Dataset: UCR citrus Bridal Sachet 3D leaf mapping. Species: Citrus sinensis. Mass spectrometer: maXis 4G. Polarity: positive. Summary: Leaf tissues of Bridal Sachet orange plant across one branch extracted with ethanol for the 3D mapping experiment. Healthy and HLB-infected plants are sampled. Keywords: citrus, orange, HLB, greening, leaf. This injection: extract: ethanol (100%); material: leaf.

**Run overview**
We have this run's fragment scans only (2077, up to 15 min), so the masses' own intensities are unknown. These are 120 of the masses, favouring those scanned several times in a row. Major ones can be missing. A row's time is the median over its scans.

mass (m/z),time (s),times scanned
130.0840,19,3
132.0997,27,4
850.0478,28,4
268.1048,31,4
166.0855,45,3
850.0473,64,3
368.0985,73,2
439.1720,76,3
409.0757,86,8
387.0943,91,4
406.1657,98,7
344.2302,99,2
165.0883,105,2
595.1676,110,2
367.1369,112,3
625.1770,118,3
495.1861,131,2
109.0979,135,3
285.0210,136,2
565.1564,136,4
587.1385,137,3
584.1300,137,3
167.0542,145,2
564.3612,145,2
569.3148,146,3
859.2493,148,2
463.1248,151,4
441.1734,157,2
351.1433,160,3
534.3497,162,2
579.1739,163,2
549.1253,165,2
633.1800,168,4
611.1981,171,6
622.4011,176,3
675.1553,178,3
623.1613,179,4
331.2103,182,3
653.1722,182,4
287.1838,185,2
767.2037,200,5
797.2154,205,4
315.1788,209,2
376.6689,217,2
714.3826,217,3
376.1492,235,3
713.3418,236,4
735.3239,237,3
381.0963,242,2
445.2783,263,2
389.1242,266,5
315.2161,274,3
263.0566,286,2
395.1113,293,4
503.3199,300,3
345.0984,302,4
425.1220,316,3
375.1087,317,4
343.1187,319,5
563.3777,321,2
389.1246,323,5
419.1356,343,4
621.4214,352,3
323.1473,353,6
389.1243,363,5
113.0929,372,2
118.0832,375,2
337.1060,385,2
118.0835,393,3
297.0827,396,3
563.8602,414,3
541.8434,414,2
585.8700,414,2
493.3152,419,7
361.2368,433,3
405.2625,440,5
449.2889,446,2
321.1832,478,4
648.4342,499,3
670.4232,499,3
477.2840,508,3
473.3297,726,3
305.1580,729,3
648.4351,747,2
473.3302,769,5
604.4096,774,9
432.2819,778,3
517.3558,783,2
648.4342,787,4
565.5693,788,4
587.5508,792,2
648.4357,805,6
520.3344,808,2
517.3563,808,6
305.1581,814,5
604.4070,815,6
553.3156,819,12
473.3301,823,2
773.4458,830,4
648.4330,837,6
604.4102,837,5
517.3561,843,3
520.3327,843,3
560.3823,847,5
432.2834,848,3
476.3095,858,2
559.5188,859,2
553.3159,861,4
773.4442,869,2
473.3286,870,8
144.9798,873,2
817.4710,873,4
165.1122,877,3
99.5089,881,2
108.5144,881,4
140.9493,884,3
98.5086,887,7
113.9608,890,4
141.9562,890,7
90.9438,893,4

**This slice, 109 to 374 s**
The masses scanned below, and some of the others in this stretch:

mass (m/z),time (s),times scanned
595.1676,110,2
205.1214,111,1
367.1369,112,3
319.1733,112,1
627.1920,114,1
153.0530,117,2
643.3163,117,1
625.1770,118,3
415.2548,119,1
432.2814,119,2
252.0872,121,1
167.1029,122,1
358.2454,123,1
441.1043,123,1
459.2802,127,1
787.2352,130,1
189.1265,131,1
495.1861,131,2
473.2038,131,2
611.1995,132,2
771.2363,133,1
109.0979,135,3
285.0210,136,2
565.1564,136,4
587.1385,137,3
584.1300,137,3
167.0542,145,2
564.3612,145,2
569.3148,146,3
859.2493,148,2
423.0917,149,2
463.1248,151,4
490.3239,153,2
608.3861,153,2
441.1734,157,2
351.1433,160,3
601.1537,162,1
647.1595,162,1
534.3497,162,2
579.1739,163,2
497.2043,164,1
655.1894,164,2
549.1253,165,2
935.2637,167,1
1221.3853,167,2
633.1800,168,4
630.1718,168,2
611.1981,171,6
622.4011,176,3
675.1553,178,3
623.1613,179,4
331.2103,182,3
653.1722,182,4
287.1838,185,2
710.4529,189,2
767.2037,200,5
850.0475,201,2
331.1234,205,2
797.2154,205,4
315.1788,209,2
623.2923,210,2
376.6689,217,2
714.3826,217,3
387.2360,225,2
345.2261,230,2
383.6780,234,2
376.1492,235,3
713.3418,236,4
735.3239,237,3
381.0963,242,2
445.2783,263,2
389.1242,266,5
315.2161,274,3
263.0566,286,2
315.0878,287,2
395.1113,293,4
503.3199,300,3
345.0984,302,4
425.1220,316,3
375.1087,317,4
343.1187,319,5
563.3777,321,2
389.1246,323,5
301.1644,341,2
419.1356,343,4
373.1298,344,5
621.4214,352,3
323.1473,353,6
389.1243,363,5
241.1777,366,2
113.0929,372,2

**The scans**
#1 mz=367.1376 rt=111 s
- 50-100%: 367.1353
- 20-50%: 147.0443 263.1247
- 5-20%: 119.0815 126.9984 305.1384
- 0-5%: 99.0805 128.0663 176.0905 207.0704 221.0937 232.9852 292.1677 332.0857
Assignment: Ion formula probably C16H24NaO8+. This scan alone may not settle the call.
Annotated peaks:
99.0805: C6H11O+
126.9984: C3H4NaO4+
147.0443: C9H7O2+
367.1353: C16H24NaO8+ precursor

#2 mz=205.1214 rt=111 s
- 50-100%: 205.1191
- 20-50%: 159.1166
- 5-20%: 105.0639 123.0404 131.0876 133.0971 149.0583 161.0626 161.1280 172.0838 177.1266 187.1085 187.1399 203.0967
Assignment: Mass differences fit CO to 177.1266, CH2O2 to 159.1166, C4H8 to 149.0583. Low-mass fragments fit 159.1166 C12H15+.

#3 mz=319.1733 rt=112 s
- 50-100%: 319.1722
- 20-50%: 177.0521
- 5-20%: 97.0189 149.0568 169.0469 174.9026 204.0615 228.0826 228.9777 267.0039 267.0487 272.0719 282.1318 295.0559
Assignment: Ion formula probably C13H28NaO7+. Another ion of the same compound would help confirm this.

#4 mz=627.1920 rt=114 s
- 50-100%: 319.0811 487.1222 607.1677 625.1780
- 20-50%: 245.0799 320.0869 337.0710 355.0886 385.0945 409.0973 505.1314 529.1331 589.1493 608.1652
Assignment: Ion formula probably C28H35O16+.
Annotated peaks:
245.0799: C14H13O4+
319.0811: C16H15O7+
337.0710: C19H13O6+
355.0886: C12H19O12+
385.0945: C13H21O13+
409.0973: C15H21O13+
505.1314: C24H25O12+
529.1331: C26H25O12+
Chance of each structure for C28H34O16 [M+H]+:
0.15 COc1cc(C2Oc3cc(O)cc(O)c3C=C2OC2OC(COC3OC(C)C(O)C(O)C3O)C(O)C(O)C2O)cc(O)c1O
0.10 COc1c(O)cc(C2Oc3cc(O)cc(O)c3C=C2OC2OC(COC3OC(C)C(O)C(O)C3O)C(O)C(O)C2O)cc1O
0.05 COc1cc(C2Oc3cc(O)cc(OC4OC(CO)C(O)C(O)C4O)c3C=C2OC2OC(C)C(O)C(O)C2O)cc(O)c1O
0.70 none of these

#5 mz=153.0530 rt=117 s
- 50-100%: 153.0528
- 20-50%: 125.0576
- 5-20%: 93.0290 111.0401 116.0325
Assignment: Ion formula probably C6H10NaO3+.
Annotated peaks:
111.0401: C4H8NaO2+ (loss of C2H2O)
125.0576: C5H10NaO2+ (loss of CO)
153.0528: C6H10NaO3+ precursor

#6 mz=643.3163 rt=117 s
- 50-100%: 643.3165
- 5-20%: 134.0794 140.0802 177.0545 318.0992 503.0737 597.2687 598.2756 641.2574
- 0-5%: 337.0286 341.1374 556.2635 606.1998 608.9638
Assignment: Composition C26H52NaO16+; not identified further. Another ion of the same compound would help confirm this.

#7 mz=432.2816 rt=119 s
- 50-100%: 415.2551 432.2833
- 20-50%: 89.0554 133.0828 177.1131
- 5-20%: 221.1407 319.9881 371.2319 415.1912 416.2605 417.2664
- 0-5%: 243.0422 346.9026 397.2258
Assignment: [M+NH4]+ of C18H38O10, probably Nonaethylene glycol, OCCOCCOCCOCCOCCOCCOCCOCCOCCO. This scan alone may not settle the call.
Annotated peaks:
177.1131: C8H17O4+ (piece *CCOCCOCCOCCO)
415.2551: C18H39O10+ (loss of NH3)
432.2833: C18H42NO10+ precursor
Chance of each structure for C18H38O10 [M+NH4]+:
0.81 Nonaethylene glycol, OCCOCCOCCOCCOCCOCCOCCOCCOCCO
0.19 none of these

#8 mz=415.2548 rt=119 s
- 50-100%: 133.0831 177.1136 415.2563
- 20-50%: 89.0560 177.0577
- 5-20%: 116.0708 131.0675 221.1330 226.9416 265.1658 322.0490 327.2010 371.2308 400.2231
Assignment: Appears at about the same time as scan 7, and together they fit one molecule, C18H38O10, as [M+NH4]+ there and [M+H]+ here. That would make the ion C18H39O10+.

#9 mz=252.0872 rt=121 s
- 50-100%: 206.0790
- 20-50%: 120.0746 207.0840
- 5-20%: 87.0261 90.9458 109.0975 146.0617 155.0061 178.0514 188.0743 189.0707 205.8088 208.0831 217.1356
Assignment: C12H14NO5+; most likely C12H13NO5 as [M+H]+. No structure assigned. This scan alone may not settle the call.
Annotated peaks:
206.0790: C11H12NO3+ (loss of CH2O2)
Chance of each structure for C12H13NO5 [M+H]+:
0.09 n-carboxyacetyl-d-phenylalanine, O=C(O)CC(=O)NC(Cc1ccccc1)C(=O)O
0.03 2-[(2-methoxy-2-oxoacetyl)amino]-3-phenylpropanoic acid, COC(=O)C(=O)NC(Cc1ccccc1)C(=O)O (in silico)
0.88 none of these

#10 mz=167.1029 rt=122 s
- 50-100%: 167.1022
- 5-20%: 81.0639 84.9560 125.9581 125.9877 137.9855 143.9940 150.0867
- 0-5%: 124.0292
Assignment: Ion formula probably C6H11N6+. This scan alone may not settle the call.

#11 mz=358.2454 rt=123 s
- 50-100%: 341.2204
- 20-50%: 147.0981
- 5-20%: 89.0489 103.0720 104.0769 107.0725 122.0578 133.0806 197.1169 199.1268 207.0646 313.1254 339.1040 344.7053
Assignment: Composition C15H36NO8+; not identified further. This scan alone may not settle the call.

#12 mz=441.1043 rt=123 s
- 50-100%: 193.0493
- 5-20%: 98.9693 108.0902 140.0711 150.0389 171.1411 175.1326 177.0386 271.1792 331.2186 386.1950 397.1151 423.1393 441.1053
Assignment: Ion formula probably C19H21O12+. This scan alone may not settle the call.
Annotated peaks:
177.0386: C6H9O6+
193.0493: C10H9O4+
397.1151: C18H21O10+ (loss of CO2)
441.1053: C19H21O12+ precursor

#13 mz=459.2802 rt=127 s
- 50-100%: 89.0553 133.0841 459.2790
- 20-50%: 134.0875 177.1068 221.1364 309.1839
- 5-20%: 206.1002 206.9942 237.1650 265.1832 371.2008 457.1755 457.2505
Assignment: [M+H]+ of C20H42O11, probably decaethylene glycol, OCCOCCOCCOCCOCCOCCOCCOCCOCCOCCO. Much of the strong signal is not assigned to this ion.

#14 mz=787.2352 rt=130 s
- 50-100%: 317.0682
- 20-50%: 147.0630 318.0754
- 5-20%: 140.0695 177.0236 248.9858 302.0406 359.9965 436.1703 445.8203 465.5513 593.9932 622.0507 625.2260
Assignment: Ion formula probably C34H43O21+.
Annotated peaks:
248.9858: C7H5O10+
317.0682: C9H17O12+

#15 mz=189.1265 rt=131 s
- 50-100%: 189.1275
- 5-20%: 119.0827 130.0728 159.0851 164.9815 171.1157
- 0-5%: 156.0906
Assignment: Ion formula probably C13H17O+.

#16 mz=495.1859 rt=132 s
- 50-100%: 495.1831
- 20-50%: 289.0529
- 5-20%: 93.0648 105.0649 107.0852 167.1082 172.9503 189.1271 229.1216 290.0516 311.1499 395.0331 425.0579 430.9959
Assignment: Ion formula probably C24H31O11+. This scan alone may not settle the call.

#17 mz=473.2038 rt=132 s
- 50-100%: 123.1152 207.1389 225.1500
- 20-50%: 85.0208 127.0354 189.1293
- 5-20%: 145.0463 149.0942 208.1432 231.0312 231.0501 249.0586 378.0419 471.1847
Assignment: Ion formula probably C22H33O11+. This scan alone may not settle the call.

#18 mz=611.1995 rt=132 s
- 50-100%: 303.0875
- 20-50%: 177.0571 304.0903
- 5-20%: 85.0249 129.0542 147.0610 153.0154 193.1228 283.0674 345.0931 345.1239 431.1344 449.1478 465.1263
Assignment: [M+H]+ of C28H34O15; probably Neohesperidin, COc1ccc(C2CC(=O)c3c(O)cc(OC4OC(CO)C(O)C(O)C4OC4OC(C)C(O)C(O)C4O)cc3O2)cc1O or a near isomer.
Annotated peaks:
129.0542: C6H9O3+
193.1228: C12H17O2+
283.0674: C9H15O10+
303.0875: C16H15O6+
345.0931: C18H17O7+
431.1344: C22H23O9+
465.1263: C18H25O14+

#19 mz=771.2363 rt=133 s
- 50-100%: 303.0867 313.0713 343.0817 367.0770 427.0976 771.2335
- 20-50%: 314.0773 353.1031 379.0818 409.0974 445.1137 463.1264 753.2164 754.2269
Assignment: [M+H]+ of C34H42O20; a weak lead is 7-O-[alpha-rhamnosyl-(1->2)-glucosyl]isoscoparin, COc1cc(-c2cc(=O)c3c(O)c(C4OC(CO)C(O)C(O)C4O)c(OC4OC(CO)C(O)C(O)C4OC4OC(C)C(O)C(O)C4O)cc3o2)ccc1O or something close to it. Likely class: Flavonoids.
Annotated peaks:
303.0867: C16H15O6+
313.0713: C17H13O6+
343.0817: C18H15O7+
379.0818: C21H15O7+
427.0976: C22H19O9+
463.1264: C15H27O16+
753.2164: C34H41O19+ (loss of H2O)
771.2335: C34H43O20+ precursor

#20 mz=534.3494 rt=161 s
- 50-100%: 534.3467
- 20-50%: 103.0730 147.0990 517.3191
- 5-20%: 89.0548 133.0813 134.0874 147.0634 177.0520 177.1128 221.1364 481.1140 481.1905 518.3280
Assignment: Ion formula probably C23H52NO12+. This scan alone may not settle the call.

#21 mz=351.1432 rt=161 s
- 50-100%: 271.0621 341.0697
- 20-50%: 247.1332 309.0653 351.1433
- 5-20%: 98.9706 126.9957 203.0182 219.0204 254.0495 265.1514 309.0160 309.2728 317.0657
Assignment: Ion formula probably C16H24NaO7+. This scan alone may not settle the call. Much of the strong signal is not assigned to this ion.

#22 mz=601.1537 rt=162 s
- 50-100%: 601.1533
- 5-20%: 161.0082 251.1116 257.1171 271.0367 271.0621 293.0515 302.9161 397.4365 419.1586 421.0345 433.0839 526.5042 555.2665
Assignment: Ion formula probably C27H30NaO14+. This scan alone may not settle the call.
Annotated peaks:
161.0082: C5H5O6+
251.1116: C10H19O7+
257.1171: C16H17O3+
293.0515: C10H13O10+
433.0839: C22H18NaO8+
601.1533: C27H30NaO14+ precursor
Chance of each structure for C27H30O14 [M+Na]+:
0.07 Rhoifolin, CC1OC(OC2C(Oc3cc(O)c4c(=O)cc(-c5ccc(O)cc5)oc4c3)OC(CO)C(O)C2O)C(O)C(O)C1O
0.04 CC1OC(OCC2OC(Oc3cc(O)c4c(=O)c(O)c(-c5ccccc5)oc4c3)C(O)C(O)C2O)C(O)C(O)C1O
0.03 Isorhoifolin, CC1OC(OCC2OC(Oc3cc(O)c4c(=O)cc(-c5ccc(O)cc5)oc4c3)C(O)C(O)C2O)C(O)C(O)C1O
0.86 none of these

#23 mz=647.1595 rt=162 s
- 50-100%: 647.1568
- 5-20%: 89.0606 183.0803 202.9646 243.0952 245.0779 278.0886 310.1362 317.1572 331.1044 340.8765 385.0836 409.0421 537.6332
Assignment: Ion formula probably C28H32NaO16+. This scan alone may not settle the call.
Annotated peaks:
89.0606: C4H9O2+
183.0803: C13H11O+
409.0421: C17H13O12+
647.1568: C28H32NaO16+ precursor
Chance of each structure for C28H32O16 [M+Na]+:
0.07 COc1cc(-c2oc3cc(OC4OC(COC5OC(C)C(O)C(O)C5O)C(O)C(O)C4O)cc(O)c3c(=O)c2O)ccc1O
0.03 COc1ccc(-c2oc3cc(OC4OC(CO)C(O)C(O)C4OC4OC(C)C(O)C(O)C4O)cc(O)c3c(=O)c2O)cc1O
0.03 3'-Methoxy-3,5,4'-trihydroxyflavone-7-neohesperidoside, COc1cc(-c2oc3cc(OC4OC(CO)C(O)C(O)C4OC4OC(C)C(O)C(O)C4O)cc(O)c3c(=O)c2O)ccc1O
0.87 none of these

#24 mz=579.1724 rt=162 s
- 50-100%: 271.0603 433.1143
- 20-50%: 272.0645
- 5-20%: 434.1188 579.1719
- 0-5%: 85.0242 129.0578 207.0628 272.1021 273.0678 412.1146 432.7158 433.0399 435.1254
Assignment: [M+H]+ of C27H30O14; a weak lead is Isorhoifolin, CC1OC(OCC2OC(Oc3cc(O)c4c(=O)cc(-c5ccc(O)cc5)oc4c3)C(O)C(O)C2O)C(O)C(O)C1O or something close to it.
Annotated peaks:
271.0603: C15H11O5+
433.1143: C21H21O10+
579.1719: C27H31O14+ precursor

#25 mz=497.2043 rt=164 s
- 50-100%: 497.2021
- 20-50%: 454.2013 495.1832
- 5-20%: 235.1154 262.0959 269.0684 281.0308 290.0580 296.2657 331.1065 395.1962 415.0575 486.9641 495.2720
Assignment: Ion formula probably C22H34NaO11+. Another ion of the same compound would help confirm this.

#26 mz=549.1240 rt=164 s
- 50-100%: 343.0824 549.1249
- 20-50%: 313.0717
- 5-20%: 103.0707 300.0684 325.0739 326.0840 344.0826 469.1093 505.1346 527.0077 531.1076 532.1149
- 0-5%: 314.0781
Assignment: Ion formula probably C25H25O14+.
Annotated peaks:
313.0717: C17H13O6+
325.0739: C11H17O11+
343.0824: C18H15O7+
469.1093: C24H21O10+ (loss of CH4O4)
505.1346: C24H25O12+ (loss of CO2)
531.1076: C25H23O13+ (loss of H2O)
549.1249: C25H25O14+ precursor

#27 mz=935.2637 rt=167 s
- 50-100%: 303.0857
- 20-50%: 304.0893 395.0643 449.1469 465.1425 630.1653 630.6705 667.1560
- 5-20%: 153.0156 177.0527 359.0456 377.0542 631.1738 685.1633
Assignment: Ion formula probably C39H51O26+. This scan alone may not settle the call.
Annotated peaks:
177.0527: C10H9O3+
303.0857: C16H15O6+
377.0542: C10H17O15+
395.0643: C10H19O16+
631.1738: C23H35O20+
667.1560: C22H35O23+
Chance of each structure for C39H50O26 [M+H]+:
0.05 CC1OC(OC2C(O)C(CO)OC(OCC3OC(Oc4c(-c5ccc(O)c(O)c5)oc5cc(O)cc(O)c5c4=O)C(O)C(O)C3O)C2O)C(O)C(OC2OC(CO)C(O)C(O)C2O)C1O
0.04 Quercetin 3-sophorotrioside 7-rhamnoside, CC1OC(Oc2cc(O)c3c(=O)c(OC4OC(CO)C(O)C(O)C4OC4OC(CO)C(O)C(O)C4OC4OC(CO)C(O)C(O)C4O)c(-c4ccc(O)c(O)c4)oc3c2)C(O)C(O)C1O
0.03 CC1OC(OCC2OC(OC3C(OC4C(Oc5c(-c6ccc(O)c(O)c6)oc6cc(O)cc(O)c6c5=O)OC(CO)C(O)C4O)OC(CO)C(O)C3O)C(O)C(O)C2O)C(O)C(O)C1O
0.03 CC1OC(OCC2OC(Oc3c(-c4ccc(O)c(O)c4)oc4cc(O)cc(O)c4c3=O)C(OC3OC(CO)C(O)C(O)C3OC3OC(CO)C(O)C(O)C3O)C(O)C2O)C(O)C(O)C1O
0.03 CC1OC(OCC2OC(Oc3c(-c4ccc(O)c(O)c4)oc4cc(OC5OC(CO)C(O)C(O)C5OC5OC(CO)C(O)C(O)C5O)cc(O)c4c3=O)C(O)C(O)C2O)C(O)C(O)C1O
0.82 none of these

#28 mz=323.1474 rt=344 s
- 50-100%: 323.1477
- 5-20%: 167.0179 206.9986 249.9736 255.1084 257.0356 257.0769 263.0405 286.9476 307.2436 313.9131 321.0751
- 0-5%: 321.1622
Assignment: Composition C15H24NaO6+; not identified further. Another ion of the same compound would help confirm this.

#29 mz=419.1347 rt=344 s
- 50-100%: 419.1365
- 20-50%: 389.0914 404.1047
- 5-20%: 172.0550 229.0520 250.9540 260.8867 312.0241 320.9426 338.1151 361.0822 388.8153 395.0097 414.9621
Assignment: Composition C21H23O9+; not identified further. This scan alone may not settle the call. Much of the strong signal is not assigned to this ion.

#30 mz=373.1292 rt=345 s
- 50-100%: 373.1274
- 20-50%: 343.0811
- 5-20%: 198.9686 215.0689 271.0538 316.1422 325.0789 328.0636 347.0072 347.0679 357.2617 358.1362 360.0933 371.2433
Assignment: Composition C20H21O7+; not identified further. This scan alone may not settle the call.

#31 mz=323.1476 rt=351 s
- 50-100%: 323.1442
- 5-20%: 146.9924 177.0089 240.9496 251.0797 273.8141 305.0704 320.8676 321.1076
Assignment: Composition C15H24NaO6+; not identified further. Another ion of the same compound would help confirm this.

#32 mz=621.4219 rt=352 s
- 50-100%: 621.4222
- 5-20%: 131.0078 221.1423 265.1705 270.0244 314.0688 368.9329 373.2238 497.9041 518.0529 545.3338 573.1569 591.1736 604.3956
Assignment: Ion formula probably C30H62NaO11+. Another ion of the same compound would help confirm this.

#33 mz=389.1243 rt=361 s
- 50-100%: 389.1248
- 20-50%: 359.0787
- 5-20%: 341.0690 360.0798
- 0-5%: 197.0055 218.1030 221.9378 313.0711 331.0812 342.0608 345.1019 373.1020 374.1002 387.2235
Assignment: C20H21O8+; most likely C20H20O8 as [M+H]+. No structure assigned.

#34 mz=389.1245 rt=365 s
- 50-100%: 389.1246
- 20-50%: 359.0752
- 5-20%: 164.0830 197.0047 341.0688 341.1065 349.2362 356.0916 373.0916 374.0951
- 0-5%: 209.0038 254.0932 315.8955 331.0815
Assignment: C20H21O8+; most likely C20H20O8 as [M+H]+. No structure assigned.

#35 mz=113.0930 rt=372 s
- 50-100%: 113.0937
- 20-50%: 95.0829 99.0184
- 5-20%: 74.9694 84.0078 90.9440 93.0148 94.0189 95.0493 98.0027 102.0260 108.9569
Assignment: Mass differences fit H2O to 95.0829.

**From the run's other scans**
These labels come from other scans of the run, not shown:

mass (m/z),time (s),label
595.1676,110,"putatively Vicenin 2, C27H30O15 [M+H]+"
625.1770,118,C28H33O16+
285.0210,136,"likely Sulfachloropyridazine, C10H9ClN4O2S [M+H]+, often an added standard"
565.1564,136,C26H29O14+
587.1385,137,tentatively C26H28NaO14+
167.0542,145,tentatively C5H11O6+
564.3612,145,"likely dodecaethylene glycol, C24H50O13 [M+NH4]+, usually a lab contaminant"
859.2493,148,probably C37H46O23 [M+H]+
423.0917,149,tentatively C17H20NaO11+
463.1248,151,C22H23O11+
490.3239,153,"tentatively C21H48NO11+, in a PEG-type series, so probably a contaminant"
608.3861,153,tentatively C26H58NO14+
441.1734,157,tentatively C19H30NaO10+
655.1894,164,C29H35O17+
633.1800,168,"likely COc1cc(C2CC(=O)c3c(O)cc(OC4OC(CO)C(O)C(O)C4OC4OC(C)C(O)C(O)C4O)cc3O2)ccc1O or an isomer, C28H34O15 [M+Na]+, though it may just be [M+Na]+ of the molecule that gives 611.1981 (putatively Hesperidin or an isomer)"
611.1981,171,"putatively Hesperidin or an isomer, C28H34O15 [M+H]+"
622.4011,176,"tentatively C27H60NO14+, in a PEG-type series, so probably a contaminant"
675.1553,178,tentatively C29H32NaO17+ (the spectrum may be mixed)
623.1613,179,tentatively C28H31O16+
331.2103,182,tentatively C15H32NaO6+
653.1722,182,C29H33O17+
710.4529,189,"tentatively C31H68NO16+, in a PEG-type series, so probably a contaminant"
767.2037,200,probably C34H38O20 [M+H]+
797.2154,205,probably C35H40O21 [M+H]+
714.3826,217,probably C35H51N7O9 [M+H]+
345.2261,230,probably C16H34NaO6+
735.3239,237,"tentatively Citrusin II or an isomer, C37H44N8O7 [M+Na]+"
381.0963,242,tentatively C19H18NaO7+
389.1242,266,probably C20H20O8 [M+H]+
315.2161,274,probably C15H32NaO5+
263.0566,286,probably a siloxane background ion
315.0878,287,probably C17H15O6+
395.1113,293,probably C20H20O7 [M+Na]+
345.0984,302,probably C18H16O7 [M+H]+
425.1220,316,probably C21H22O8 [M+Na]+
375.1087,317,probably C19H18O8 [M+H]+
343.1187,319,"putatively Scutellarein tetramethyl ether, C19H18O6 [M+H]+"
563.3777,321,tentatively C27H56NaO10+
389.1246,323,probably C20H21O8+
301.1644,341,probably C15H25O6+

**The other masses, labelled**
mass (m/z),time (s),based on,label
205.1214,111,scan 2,unassigned
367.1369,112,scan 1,tentatively C16H24NaO8+
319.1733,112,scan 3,tentatively C13H28NaO7+
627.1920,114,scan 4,tentatively C28H35O16+
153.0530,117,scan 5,tentatively C6H10NaO3+
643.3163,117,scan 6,probably C26H52NaO16+
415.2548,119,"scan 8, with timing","probably [M+H]+ of the molecule that gives 432.2814 (likely Nonaethylene glycol), usually a lab contaminant"
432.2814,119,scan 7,"likely Nonaethylene glycol, C18H38O10 [M+NH4]+, usually a lab contaminant"
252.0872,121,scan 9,probably C12H13NO5 [M+H]+
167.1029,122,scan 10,tentatively C6H11N6+
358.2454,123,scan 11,"probably C15H36NO8+, in a PEG-type series, so probably a contaminant"
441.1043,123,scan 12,tentatively C19H21O12+
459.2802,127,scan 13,"likely decaethylene glycol, C20H42O11 [M+H]+ (the spectrum may be mixed), usually a lab contaminant"
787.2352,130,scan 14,tentatively C34H43O21+
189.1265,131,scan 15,tentatively C13H17O+
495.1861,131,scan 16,tentatively C24H31O11+
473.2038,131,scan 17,tentatively C22H33O11+
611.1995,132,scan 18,"likely Neohesperidin or an isomer, C28H34O15 [M+H]+"
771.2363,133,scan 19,"tentatively 7-O-[alpha-rhamnosyl-(1->2)-glucosyl]isoscoparin or an isomer, C34H42O20 [M+H]+"
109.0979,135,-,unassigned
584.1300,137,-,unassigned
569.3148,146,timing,"probably [M+Na]+ of the molecule that gives 564.3612 (likely dodecaethylene glycol), usually a lab contaminant"
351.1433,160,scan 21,tentatively C16H24NaO7+ (the spectrum may be mixed)
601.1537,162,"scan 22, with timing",probably [M+Na]+ of the molecule that gives 579.1739 (tentatively Isorhoifolin or an isomer)
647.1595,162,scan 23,tentatively C28H32NaO16+
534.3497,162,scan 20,"tentatively C23H52NO12+, in a PEG-type series, so probably a contaminant"
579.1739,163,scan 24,"tentatively Isorhoifolin or an isomer, C27H30O14 [M+H]+"
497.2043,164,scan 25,tentatively C22H34NaO11+
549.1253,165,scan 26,tentatively C25H25O14+
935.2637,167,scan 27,tentatively C39H51O26+
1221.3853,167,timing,probably [2M+H]+ of the molecule that gives 611.1981 (putatively Hesperidin or an isomer)
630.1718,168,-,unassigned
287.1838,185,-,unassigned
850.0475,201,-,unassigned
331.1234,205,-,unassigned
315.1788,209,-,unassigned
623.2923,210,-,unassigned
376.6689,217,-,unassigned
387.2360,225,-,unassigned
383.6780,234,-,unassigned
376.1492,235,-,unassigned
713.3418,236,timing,probably [M+H]+ of the molecule that gives 735.3239 (tentatively Citrusin II or an isomer)
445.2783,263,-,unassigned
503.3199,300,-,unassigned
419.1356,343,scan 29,probably C21H23O9+ (the spectrum may be mixed)
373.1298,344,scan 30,probably C20H21O7+
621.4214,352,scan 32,tentatively C30H62NaO11+
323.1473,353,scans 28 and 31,probably C15H24NaO6+
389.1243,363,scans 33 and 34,probably C20H20O8 [M+H]+
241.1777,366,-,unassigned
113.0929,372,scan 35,unassigned

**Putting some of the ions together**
- At 119 s, 2 masses probably come from one molecule, likely Nonaethylene glycol (C18H38O10), usually a lab contaminant: 432.2814 [M+NH4]+ and 415.2548 [M+H]+.
- At 145 s, 2 masses probably come from one molecule, likely dodecaethylene glycol (C24H50O13), usually a lab contaminant: 564.3612 [M+NH4]+ and 569.3148 [M+Na]+.
- At 163 s, 2 masses probably come from one molecule, tentatively Isorhoifolin or an isomer (C27H30O14): 579.1739 [M+H]+ and 601.1537 [M+Na]+.
- At 171 s, 2 masses probably come from one molecule, putatively Hesperidin or an isomer (C28H34O15): 611.1981 [M+H]+ and 1221.3853 [2M+H]+.
- At 237 s, 2 masses probably come from one molecule, tentatively Citrusin II or an isomer (C37H44N8O7): 735.3239 [M+Na]+ and 713.3418 [M+H]+.